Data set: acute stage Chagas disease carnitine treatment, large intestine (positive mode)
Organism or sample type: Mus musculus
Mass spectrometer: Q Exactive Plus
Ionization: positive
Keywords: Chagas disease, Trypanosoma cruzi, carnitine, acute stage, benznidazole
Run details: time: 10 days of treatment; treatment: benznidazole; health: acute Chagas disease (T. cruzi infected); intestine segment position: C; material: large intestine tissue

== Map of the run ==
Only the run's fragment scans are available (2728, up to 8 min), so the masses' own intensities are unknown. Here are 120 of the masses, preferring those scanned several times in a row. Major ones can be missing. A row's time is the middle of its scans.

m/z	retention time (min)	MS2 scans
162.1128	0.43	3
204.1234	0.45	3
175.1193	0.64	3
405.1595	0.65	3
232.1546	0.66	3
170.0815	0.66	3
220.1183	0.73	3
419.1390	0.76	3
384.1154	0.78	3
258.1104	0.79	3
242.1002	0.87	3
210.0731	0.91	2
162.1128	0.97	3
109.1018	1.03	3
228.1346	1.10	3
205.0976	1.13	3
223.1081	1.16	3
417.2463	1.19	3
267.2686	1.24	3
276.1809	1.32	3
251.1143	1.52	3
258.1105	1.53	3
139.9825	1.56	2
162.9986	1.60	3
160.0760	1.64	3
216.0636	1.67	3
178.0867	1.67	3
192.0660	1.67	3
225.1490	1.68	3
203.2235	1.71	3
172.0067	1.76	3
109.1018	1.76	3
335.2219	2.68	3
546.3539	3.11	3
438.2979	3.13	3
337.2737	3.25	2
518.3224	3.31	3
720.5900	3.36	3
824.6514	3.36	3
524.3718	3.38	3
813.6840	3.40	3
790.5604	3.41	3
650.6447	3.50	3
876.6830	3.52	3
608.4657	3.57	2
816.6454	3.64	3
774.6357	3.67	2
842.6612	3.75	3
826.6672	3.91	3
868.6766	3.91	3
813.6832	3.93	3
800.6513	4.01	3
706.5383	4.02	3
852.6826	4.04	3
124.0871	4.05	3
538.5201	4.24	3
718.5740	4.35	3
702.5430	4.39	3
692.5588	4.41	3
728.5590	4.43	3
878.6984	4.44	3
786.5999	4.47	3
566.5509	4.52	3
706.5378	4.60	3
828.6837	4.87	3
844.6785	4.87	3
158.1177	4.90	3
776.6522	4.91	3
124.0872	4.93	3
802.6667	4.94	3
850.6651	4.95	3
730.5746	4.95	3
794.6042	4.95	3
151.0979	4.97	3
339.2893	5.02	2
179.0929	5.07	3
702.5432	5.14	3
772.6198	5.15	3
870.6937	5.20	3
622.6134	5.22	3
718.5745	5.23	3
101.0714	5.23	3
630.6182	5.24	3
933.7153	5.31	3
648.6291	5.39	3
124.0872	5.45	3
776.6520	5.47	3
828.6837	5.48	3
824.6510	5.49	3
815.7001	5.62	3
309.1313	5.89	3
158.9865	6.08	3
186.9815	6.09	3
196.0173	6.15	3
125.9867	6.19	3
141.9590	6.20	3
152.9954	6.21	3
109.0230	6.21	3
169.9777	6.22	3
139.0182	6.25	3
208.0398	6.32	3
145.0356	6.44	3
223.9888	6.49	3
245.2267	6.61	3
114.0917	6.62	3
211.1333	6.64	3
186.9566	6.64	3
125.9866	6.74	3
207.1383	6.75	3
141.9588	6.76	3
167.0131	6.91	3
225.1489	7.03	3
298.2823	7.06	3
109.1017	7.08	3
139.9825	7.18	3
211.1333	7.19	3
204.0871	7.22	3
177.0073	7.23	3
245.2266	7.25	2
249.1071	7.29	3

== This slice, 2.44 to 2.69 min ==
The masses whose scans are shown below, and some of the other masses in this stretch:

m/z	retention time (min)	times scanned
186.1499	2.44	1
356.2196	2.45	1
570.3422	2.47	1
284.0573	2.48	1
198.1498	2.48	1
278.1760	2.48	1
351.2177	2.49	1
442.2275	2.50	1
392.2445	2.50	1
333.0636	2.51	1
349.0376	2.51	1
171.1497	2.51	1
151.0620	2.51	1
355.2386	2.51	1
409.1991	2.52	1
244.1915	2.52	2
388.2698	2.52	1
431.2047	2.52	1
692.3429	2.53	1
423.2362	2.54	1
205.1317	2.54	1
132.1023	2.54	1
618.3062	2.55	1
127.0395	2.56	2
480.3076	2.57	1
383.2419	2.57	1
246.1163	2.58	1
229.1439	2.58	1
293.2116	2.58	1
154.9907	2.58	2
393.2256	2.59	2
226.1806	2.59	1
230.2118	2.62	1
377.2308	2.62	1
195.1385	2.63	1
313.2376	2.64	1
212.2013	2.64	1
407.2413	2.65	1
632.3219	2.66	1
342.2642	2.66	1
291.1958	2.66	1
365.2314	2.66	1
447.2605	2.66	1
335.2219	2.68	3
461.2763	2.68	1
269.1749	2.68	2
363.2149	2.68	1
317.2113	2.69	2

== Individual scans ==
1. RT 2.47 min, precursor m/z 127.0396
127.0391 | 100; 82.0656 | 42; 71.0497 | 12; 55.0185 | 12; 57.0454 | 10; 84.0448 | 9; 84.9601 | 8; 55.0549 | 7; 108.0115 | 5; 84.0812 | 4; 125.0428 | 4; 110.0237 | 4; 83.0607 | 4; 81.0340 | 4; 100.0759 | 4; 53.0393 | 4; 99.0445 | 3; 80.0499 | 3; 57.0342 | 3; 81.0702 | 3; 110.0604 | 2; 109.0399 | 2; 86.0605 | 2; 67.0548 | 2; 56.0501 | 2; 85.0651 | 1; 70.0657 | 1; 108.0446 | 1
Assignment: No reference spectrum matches. No formula scored well. Neutral losses: CH2O2 to 81.0340. Small ions: 99.0445 C5H7O2+, 81.0340 C5H5O+, 71.0497 C4H7O+, 57.0454 C2H5N2+, 57.0342 C3H5O+, 55.0549 C4H7+, 55.0185 C3H3O+, 53.0393 C4H5+.

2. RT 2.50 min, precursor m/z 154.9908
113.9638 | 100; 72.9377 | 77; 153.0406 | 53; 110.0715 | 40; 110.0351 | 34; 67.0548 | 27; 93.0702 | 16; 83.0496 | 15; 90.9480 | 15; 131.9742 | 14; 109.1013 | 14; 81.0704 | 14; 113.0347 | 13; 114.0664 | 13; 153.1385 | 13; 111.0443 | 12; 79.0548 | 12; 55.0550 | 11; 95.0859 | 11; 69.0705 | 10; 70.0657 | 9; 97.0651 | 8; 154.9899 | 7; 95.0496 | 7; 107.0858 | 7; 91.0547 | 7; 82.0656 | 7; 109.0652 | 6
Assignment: Reads as iron adduct ion (FeC4H7N2O+). Estimated probability 0.94.

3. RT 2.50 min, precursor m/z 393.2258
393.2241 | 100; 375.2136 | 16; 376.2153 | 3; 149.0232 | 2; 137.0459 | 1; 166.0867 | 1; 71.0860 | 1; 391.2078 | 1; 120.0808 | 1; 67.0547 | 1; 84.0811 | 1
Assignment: [M+Na]+ of C20H34O6; best candidate, uncertain: 6-keto-PGF1a, CCCCCC(O)C=CC1C(O)CC(O)C1CC(=O)CCCCC(=O)O. Estimated probability 0.67.
Chance of each structure for C20H34O6 [M+Na]+: 6-keto-PGF1a, CCCCCC(O)C=CC1C(O)CC(O)C1CC(=O)CCCCC(=O)O: 0.67; grayanotoxin III, CC1(O)CC23CC(O)C4(O)C(CC(O)C4(C)C)C(C)(O)C2CCC1C3O: 0.05; CC1(O)CC23CC1CCC2C(C)(O)C1CC(O)C(C)(C)C1(O)C(O)C3O: 0.04; Kalmanol, CC1(O)CC2(O)CC(O)C3(O)C(CC(O)C3(C)C)C(C)(O)C3CCC1C32: 0.03; other: 0.21
Peak formulas, by exact mass: 71.0860 C5H11+; 149.0232 C8H5O3+; 375.2136 C20H32NaO5+ (H2O lost); 393.2241 C20H34NaO6+ (precursor)

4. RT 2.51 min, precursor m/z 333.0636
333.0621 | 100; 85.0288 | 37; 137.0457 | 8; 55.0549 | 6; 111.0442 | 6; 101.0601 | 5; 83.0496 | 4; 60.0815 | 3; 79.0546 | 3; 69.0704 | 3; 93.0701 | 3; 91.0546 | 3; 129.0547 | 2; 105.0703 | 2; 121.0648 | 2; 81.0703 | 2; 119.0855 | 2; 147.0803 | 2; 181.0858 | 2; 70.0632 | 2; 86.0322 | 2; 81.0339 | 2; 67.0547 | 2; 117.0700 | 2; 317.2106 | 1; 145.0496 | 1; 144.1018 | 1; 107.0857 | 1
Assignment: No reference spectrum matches. Candidate ion formulas, none certain: C16H14ClN2O4+, score 0.09. Small ions: 119.0855 C9H11+, 105.0703 C8H9+, 101.0601 C5H9O2+, 93.0701 C7H9+, 91.0546 C7H7+, 85.0288 C4H5O2+, 83.0496 C5H7O+, 81.0703 C6H9+, 79.0546 C6H7+, 69.0704 C5H9+, 60.0815 C3H10N+, 55.0549 C4H7+.

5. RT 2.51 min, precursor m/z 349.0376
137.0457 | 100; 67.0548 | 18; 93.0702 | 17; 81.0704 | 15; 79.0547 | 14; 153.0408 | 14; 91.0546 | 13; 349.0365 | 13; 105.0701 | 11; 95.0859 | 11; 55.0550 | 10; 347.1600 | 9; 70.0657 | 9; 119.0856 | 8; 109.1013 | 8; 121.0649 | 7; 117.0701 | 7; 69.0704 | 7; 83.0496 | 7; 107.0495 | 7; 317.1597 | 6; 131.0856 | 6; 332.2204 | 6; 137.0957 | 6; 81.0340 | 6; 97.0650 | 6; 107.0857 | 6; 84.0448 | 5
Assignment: [M+K]+ of C12H14N4O4S, probably Sulfadimethoxine, COc1cc(NS(=O)(=O)c2ccc(N)cc2)nc(OC)n1. A better scan would help confirm this. Estimated probability 0.77.
Chance of each structure for C12H14N4O4S [M+K]+: Sulfadimethoxine, COc1cc(NS(=O)(=O)c2ccc(N)cc2)nc(OC)n1: 0.77; other: 0.23
Peak formulas, by exact mass: 55.0550 C4H7+; 67.0548 C5H7+; 69.0704 C5H9+; 70.0657 C4H8N+; 79.0547 C6H7+; 81.0340 C5H5O+; 81.0704 C6H9+; 83.0496 C5H7O+; 84.0448 C4H6NO+; 91.0546 C7H7+; 93.0702 C7H9+; 95.0859 C7H11+; 97.0650 C6H9O+; 105.0701 C8H9+; 107.0495 C7H7O+; 107.0857 C8H11+; 109.1013 C8H13+; 117.0701 C9H9+; 119.0856 C9H11+; 121.0649 C8H9O+; 131.0856 C10H11+; 137.0457 C5H5N4O+; 137.0957 C9H13O+; 153.0408 C5H5N4O2+; 349.0365 C12H14KN4O4S+ (precursor)

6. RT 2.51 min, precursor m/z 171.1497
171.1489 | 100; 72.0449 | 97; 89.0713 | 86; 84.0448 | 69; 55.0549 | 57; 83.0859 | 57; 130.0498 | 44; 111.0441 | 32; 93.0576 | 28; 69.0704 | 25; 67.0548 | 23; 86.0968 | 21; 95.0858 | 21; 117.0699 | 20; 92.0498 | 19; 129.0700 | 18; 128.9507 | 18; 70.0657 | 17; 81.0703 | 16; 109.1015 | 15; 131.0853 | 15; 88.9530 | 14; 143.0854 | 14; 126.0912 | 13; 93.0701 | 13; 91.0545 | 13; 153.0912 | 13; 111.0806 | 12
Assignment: Tentative composition C9H19N2O+. Estimated probability 0.65.
Peak formulas, by exact mass: 55.0549 C4H7+; 67.0548 C5H7+; 69.0704 C5H9+; 70.0657 C4H8N+; 72.0449 C3H6NO+ (C6H13N lost); 81.0703 C6H9+ (C3H10N2O lost); 83.0859 C6H11+ (C3H8N2O lost); 84.0448 C4H6NO+ (C5H13N lost); 86.0968 C5H12N+ (C4H7NO lost); 89.0713 C3H9N2O+ (C6H10 lost); 91.0545 C7H7+; 92.0498 C6H6N+; 93.0576 C6H7N+•; 93.0701 C7H9+; 95.0858 C7H11+ (C2H8N2O lost); 109.1015 C8H13+ (CH6N2O lost); 111.0806 C7H11O+ (C2H8N2 lost); 126.0912 C7H12NO+ (C2H7N lost); 171.1489 C9H19N2O+ (precursor)

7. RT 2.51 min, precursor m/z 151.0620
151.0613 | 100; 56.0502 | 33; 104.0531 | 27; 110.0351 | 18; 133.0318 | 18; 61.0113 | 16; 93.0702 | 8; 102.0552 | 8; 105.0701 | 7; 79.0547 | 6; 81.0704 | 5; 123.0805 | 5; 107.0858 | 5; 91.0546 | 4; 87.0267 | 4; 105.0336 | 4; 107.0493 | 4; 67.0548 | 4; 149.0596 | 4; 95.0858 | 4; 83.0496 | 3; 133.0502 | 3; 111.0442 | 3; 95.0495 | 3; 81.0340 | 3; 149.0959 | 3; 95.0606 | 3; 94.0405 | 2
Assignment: Ion formula C6H7N4O+; adduct and structure open.

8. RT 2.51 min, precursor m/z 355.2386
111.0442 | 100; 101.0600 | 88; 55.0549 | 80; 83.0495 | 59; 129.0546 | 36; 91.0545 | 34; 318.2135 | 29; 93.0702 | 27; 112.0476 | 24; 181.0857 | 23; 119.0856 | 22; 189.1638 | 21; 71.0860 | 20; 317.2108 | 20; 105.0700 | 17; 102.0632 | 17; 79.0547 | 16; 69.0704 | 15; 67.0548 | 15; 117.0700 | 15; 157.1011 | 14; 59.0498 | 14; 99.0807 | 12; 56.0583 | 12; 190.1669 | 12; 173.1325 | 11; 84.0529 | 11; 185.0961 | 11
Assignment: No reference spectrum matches. Candidate ion formulas, none certain: C22H31N2O2+, score 0.26. Small ions: 173.1325 C13H17+, 157.1011 C12H13+, 119.0856 C9H11+, 117.0700 C9H9+, 105.0700 C8H9+, 101.0600 C5H9O2+, 99.0807 C6H11O+, 93.0702 C7H9+, 91.0545 C7H7+, 83.0495 C5H7O+, 79.0547 C6H7+, 71.0860 C5H11+, 69.0704 C5H9+, 67.0548 C5H7+, 59.0498 C3H7O+, 55.0549 C4H7+.

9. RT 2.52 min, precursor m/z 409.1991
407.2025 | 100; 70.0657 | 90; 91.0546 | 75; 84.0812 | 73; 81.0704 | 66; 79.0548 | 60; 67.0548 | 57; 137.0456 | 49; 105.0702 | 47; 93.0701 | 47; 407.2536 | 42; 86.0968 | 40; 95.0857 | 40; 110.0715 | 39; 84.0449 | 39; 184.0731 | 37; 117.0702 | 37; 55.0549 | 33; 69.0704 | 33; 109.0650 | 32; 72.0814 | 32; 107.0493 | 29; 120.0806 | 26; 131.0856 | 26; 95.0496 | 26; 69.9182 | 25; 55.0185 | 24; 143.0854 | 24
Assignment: Elutes with scan 3, and together they fit one molecule, C20H34O6, as [M+Na]+ there and [M+K]+ here. Going by this scan only: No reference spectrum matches. No formula scored well. Small ions: 143.0854 C11H11+, 131.0856 C10H11+, 120.0806 C8H10N+, 117.0702 C9H9+, 110.0715 C5H8N3+, 105.0702 C8H9+, 95.0857 C7H11+, 95.0496 C6H7O+, 93.0701 C7H9+, 91.0546 C7H7+, 86.0968 C5H12N+, 84.0812 C5H10N+, 84.0449 C4H6NO+, 81.0704 C6H9+, 79.0548 C6H7+, 72.0814 C4H10N+, 70.0657 C4H8N+, 69.0704 C5H9+, 67.0548 C5H7+, 55.0549 C4H7+, 55.0185 C3H3O+.

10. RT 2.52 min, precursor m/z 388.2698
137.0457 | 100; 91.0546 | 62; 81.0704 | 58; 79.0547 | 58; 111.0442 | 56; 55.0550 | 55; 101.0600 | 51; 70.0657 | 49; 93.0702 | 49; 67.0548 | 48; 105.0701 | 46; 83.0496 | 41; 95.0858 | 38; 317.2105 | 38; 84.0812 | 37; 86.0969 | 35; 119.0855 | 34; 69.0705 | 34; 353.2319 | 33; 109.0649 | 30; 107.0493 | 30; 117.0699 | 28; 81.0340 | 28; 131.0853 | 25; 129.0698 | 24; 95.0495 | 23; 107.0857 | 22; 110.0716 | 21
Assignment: Comes out with scan 3, and the two masses fit one molecule, C20H34O6, as [M+Na]+ there and [M+NH4]+ here. So this ion is probably C20H38NO6+.
Peak formulas, by exact mass: 55.0550 C4H7+; 67.0548 C5H7+; 69.0705 C5H9+; 79.0547 C6H7+; 81.0340 C5H5O+; 81.0704 C6H9+; 83.0496 C5H7O+; 91.0546 C7H7+; 93.0702 C7H9+; 95.0495 C6H7O+; 95.0858 C7H11+; 101.0600 C5H9O2+; 105.0701 C8H9+; 107.0493 C7H7O+; 107.0857 C8H11+; 109.0649 C7H9O+; 111.0442 C6H7O2+; 117.0699 C9H9+; 119.0855 C9H11+; 129.0698 C10H9+; 131.0853 C10H11+; 137.0457 C4H9O5+; 317.2105 C20H29O3+; 353.2319 C20H33O5+ (H2O + NH3 lost)

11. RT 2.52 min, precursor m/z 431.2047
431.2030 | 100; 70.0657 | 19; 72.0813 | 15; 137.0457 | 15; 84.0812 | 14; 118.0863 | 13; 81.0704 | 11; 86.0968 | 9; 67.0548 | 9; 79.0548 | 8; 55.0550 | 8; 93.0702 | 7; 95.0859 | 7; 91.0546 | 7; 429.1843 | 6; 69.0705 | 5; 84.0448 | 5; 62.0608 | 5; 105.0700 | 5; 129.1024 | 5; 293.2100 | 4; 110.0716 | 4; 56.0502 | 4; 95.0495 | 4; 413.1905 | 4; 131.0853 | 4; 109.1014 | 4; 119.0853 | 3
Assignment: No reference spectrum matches. Candidate ion formulas, none certain: C20H27N6O5+, score 0.31. Small ions: 131.0853 C10H11+, 119.0853 C9H11+, 118.0863 C5H12NO2+, 110.0716 C5H8N3+, 109.1014 C8H13+, 105.0700 C8H9+, 95.0859 C7H11+, 95.0495 C6H7O+, 93.0702 C7H9+, 91.0546 C7H7+, 86.0968 C5H12N+, 84.0812 C5H10N+, 84.0448 C4H6NO+, 81.0704 C6H9+, 79.0548 C6H7+, 72.0813 C4H10N+, 70.0657 C4H8N+, 69.0705 C5H9+, 67.0548 C5H7+, 62.0608 C2H8NO+, 56.0502 C3H6N+, 55.0550 C4H7+.

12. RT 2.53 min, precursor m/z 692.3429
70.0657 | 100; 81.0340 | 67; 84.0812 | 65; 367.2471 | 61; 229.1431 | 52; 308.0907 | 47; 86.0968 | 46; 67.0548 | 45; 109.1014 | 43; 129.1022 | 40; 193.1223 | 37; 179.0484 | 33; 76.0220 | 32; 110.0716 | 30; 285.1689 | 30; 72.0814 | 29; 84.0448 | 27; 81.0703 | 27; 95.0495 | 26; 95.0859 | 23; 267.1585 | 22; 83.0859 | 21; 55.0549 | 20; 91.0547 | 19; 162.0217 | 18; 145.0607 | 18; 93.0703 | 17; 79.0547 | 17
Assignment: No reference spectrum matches. No formula scored well. Small ions: 145.0607 C5H9N2O3+, 110.0716 C5H8N3+, 109.1014 C8H13+, 95.0859 C7H11+, 95.0495 C6H7O+, 93.0703 C7H9+, 91.0547 C7H7+, 86.0968 C5H12N+, 84.0812 C5H10N+, 84.0448 C4H6NO+, 83.0859 C6H11+, 81.0703 C6H9+, 81.0340 C5H5O+, 79.0547 C6H7+, 72.0814 C4H10N+, 70.0657 C4H8N+, 67.0548 C5H7+, 55.0549 C4H7+.

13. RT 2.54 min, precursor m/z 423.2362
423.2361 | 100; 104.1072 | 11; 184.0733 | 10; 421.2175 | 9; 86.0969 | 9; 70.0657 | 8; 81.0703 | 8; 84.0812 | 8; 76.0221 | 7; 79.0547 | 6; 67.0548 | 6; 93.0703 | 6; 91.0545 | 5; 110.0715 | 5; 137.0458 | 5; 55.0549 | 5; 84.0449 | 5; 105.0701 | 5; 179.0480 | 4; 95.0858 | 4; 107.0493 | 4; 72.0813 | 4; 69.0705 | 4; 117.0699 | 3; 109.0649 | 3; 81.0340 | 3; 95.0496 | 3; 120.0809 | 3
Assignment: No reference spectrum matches. No formula scored well. Small ions: 120.0809 C8H10N+, 117.0699 C9H9+, 110.0715 C5H8N3+, 105.0701 C8H9+, 104.1072 C5H14NO+, 95.0858 C7H11+, 95.0496 C6H7O+, 93.0703 C7H9+, 91.0545 C7H7+, 86.0969 C5H12N+, 84.0812 C5H10N+, 84.0449 C4H6NO+, 81.0703 C6H9+, 81.0340 C5H5O+, 79.0547 C6H7+, 72.0813 C4H10N+, 70.0657 C4H8N+, 69.0705 C5H9+, 67.0548 C5H7+, 55.0549 C4H7+.

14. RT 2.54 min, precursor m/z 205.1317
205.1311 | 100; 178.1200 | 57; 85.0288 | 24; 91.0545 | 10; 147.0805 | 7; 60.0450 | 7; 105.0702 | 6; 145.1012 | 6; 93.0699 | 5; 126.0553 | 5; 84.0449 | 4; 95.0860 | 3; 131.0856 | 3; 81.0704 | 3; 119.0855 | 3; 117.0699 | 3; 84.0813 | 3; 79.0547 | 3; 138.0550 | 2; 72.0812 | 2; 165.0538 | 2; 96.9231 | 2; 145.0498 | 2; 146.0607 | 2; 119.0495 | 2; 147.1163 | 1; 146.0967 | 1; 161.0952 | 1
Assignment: Ion formula C10H18N2NaO+; adduct and structure open. A better scan would help confirm this. Estimated probability 0.93.
Peak formulas, by exact mass: 60.0450 C2H6NO+; 79.0547 C6H7+; 81.0704 C6H9+; 84.0449 C4H6NO+; 84.0813 C5H10N+; 91.0545 C7H7+; 93.0699 C7H9+; 95.0860 C7H11+; 105.0702 C8H9+; 117.0699 C9H9+; 119.0855 C9H11+; 131.0856 C10H11+; 178.1200 C9H17NNaO+ (HCN lost); 205.1311 C10H18N2NaO+ (precursor)

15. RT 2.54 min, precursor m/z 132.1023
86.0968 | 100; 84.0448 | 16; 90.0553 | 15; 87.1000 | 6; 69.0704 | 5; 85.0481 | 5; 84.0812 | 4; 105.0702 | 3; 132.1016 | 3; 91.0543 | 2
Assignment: Tentatively Leucine, CC(C)CC(N)C(=O)O or a related isomer (C6H13NO2, [M+H]+). Estimated probability 0.65. Class: Carboxylic acids and derivatives.
Peak formulas, by exact mass: 69.0704 C5H9+ (CH5NO2 lost); 84.0448 C4H6NO+; 86.0968 C5H12N+ (CH2O2 lost); 90.0553 C3H8NO2+ (C3H6 lost); 132.1016 C6H14NO2+ (precursor)

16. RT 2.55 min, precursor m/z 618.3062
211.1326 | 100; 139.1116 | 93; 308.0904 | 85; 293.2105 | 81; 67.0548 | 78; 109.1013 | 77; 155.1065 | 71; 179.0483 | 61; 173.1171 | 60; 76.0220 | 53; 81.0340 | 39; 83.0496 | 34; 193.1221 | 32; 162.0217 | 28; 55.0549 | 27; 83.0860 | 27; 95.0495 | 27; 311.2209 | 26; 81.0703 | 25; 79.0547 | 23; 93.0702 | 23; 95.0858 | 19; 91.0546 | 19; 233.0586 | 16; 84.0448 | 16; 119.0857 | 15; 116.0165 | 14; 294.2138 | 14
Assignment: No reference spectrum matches. No formula scored well. Small ions: 119.0857 C9H11+, 109.1013 C8H13+, 95.0858 C7H11+, 95.0495 C6H7O+, 93.0702 C7H9+, 91.0546 C7H7+, 84.0448 C4H6NO+, 83.0860 C6H11+, 83.0496 C5H7O+, 81.0703 C6H9+, 81.0340 C5H5O+, 79.0547 C6H7+, 67.0548 C5H7+, 55.0549 C4H7+.

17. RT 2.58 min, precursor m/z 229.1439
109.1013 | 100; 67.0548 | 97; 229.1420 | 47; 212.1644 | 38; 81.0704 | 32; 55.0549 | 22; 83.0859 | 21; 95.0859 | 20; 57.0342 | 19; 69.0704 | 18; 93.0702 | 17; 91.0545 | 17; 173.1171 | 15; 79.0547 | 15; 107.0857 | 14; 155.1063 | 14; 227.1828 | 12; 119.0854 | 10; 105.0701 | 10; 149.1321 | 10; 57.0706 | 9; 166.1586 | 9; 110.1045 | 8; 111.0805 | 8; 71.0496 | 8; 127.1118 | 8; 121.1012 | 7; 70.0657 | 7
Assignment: Likely formula C12H20O4 ([M+H]+, ion C12H21O4+). Estimated probability 0.81.
Peak formulas, by exact mass: 55.0549 C4H7+; 57.0342 C3H5O+; 57.0706 C4H9+; 67.0548 C5H7+; 69.0704 C5H9+; 71.0496 C4H7O+; 79.0547 C6H7+; 81.0704 C6H9+; 83.0859 C6H11+; 91.0545 C7H7+; 93.0702 C7H9+; 95.0859 C7H11+; 105.0701 C8H9+; 107.0857 C8H11+; 109.1013 C8H13+; 111.0805 C7H11O+; 119.0854 C9H11+; 121.1012 C9H13+; 127.1118 C8H15O+; 149.1321 C11H17+ (CH4O4 lost); 155.1063 C9H15O2+ (C3H6O2 lost); 173.1171 C9H17O3+ (C3H4O lost); 229.1420 C12H21O4+ (precursor)

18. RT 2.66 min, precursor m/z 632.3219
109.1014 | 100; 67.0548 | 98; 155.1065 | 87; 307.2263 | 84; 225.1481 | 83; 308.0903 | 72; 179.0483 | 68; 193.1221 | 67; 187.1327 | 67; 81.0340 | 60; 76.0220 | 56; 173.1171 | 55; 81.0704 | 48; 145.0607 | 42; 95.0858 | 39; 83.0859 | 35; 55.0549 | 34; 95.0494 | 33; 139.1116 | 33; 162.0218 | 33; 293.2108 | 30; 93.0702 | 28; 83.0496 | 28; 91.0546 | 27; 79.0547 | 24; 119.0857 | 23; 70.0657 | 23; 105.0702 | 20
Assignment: Likely formula C29H49N3O10S ([M+H]+, ion C29H50N3O10S+). Estimated probability 0.72.
Chance of each structure for C29H49N3O10S [M+H]+: CCCCCC(O)C(C=CC(=O)CCCCCCCC(=O)OC)SCC(NC(=O)CCC(N)C(=O)O)C(=O)NCC(=O)O (in silico): 0.07; CCC=CCC=CC(SCC(NC(=O)CCC(N)C(=O)O)C(=O)NCC(=O)O)C(O)C(O)CCCCCCCC(=O)OC (in silico): 0.03; other: 0.90
Peak formulas, by exact mass: 55.0549 C4H7+; 67.0548 C5H7+; 70.0657 C4H8N+; 76.0220 C2H6NS+; 79.0547 C6H7+; 81.0340 C5H5O+; 81.0704 C6H9+; 83.0496 C5H7O+; 83.0859 C6H11+; 91.0546 C7H7+; 93.0702 C7H9+; 95.0494 C6H7O+; 95.0858 C7H11+; 105.0702 C8H9+; 109.1014 C8H13+; 119.0857 C9H11+; 139.1116 C9H15O+; 145.0607 C5H9N2O3+; 155.1065 C9H15O2+; 162.0218 C5H8NO3S+; 173.1171 C9H17O3+; 187.1327 C10H19O3+; 193.1221 C12H17O2+; 293.2108 C18H29O3+

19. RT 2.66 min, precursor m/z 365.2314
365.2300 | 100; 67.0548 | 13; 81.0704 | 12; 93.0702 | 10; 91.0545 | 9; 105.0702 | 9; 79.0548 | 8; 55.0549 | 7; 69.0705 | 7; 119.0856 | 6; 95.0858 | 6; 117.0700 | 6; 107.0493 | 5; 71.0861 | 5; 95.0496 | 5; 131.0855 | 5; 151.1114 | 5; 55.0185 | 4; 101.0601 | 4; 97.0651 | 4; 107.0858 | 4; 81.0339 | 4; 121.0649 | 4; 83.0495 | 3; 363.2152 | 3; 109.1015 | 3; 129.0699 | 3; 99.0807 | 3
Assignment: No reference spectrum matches. No formula scored well. Small ions: 131.0855 C10H11+, 129.0699 C10H9+, 119.0856 C9H11+, 117.0700 C9H9+, 109.1015 C8H13+, 107.0858 C8H11+, 105.0702 C8H9+, 101.0601 C5H9O2+, 99.0807 C6H11O+, 97.0651 C6H9O+, 95.0858 C7H11+, 95.0496 C6H7O+, 93.0702 C7H9+, 91.0545 C7H7+, 83.0495 C5H7O+, 81.0704 C6H9+, 81.0339 C5H5O+, 79.0548 C6H7+, 71.0861 C5H11+, 69.0705 C5H9+, 67.0548 C5H7+, 55.0549 C4H7+, 55.0185 C3H3O+.

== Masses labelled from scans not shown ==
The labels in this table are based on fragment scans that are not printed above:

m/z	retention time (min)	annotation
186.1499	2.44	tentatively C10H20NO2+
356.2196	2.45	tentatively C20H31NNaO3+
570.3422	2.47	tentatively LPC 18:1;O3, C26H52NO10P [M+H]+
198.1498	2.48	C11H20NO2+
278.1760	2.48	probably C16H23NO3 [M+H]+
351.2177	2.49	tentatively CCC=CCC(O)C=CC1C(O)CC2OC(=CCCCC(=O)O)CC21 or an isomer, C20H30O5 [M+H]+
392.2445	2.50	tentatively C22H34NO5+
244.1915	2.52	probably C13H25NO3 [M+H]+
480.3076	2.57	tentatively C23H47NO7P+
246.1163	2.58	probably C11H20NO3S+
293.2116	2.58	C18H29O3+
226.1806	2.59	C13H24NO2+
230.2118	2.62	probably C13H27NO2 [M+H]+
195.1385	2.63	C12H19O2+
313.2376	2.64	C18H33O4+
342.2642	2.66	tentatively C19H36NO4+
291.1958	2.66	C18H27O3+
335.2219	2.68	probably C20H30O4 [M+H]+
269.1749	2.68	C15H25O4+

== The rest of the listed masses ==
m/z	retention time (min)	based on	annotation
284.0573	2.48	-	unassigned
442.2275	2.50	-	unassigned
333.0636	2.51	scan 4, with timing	probably [M+Na]+ of the molecule that gives 349.0376 (likely Sulfadimethoxine), often an added standard
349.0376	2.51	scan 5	likely Sulfadimethoxine, C12H14N4O4S [M+K]+, often an added standard
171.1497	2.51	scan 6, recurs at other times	tentatively C9H19N2O+ (perhaps background, or a peak's tail)
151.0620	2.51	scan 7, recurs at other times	probably C6H7N4O+ (perhaps background, or a peak's tail)
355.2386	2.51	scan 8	unassigned
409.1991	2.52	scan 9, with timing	probably [M+K]+ of the molecule that gives 393.2256 (tentatively 6-keto-PGF1a)
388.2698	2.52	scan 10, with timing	probably [M+NH4]+ of the molecule that gives 393.2256 (tentatively 6-keto-PGF1a)
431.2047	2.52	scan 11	unassigned
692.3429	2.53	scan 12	unassigned
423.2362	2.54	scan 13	unassigned
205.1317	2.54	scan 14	probably C10H18N2NaO+
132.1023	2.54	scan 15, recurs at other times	tentatively Leucine or an isomer, C6H13NO2 [M+H]+ (perhaps background, or a peak's tail)
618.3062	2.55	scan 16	unassigned
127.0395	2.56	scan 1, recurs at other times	unassigned (perhaps background, or a peak's tail)
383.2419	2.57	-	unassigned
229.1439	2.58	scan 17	probably C12H20O4 [M+H]+
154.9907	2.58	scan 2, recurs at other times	probably an iron adduct ion (perhaps background, or a peak's tail)
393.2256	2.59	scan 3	tentatively 6-keto-PGF1a, C20H34O6 [M+Na]+
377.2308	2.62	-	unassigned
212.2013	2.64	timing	probably [M+H-H2O]+ of the molecule that gives 230.2118 (C13H27NO2)
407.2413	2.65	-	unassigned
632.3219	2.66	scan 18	probably C29H49N3O10S [M+H]+
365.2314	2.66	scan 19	unassigned
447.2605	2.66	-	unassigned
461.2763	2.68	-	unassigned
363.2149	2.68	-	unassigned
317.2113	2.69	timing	probably [M+H-H2O]+ of the molecule that gives 335.2219 (C20H30O4)

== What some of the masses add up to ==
- At 2.51 min, 2 masses probably come from one molecule, likely Sulfadimethoxine (C12H14N4O4S), often an added standard: 349.0376 [M+K]+ and 333.0636 [M+Na]+.
- At 2.59 min, 3 masses probably come from one molecule, tentatively 6-keto-PGF1a (C20H34O6): 393.2256 [M+Na]+, 388.2698 [M+NH4]+ and 409.1991 [M+K]+.
- At 2.62 min, 2 masses probably come from one molecule, C13H27NO2: 230.2118 [M+H]+ and 212.2013 [M+H-H2O]+.
- At 2.68 min, 2 masses probably come from one molecule, C20H30O4: 335.2219 [M+H]+ and 317.2113 [M+H-H2O]+.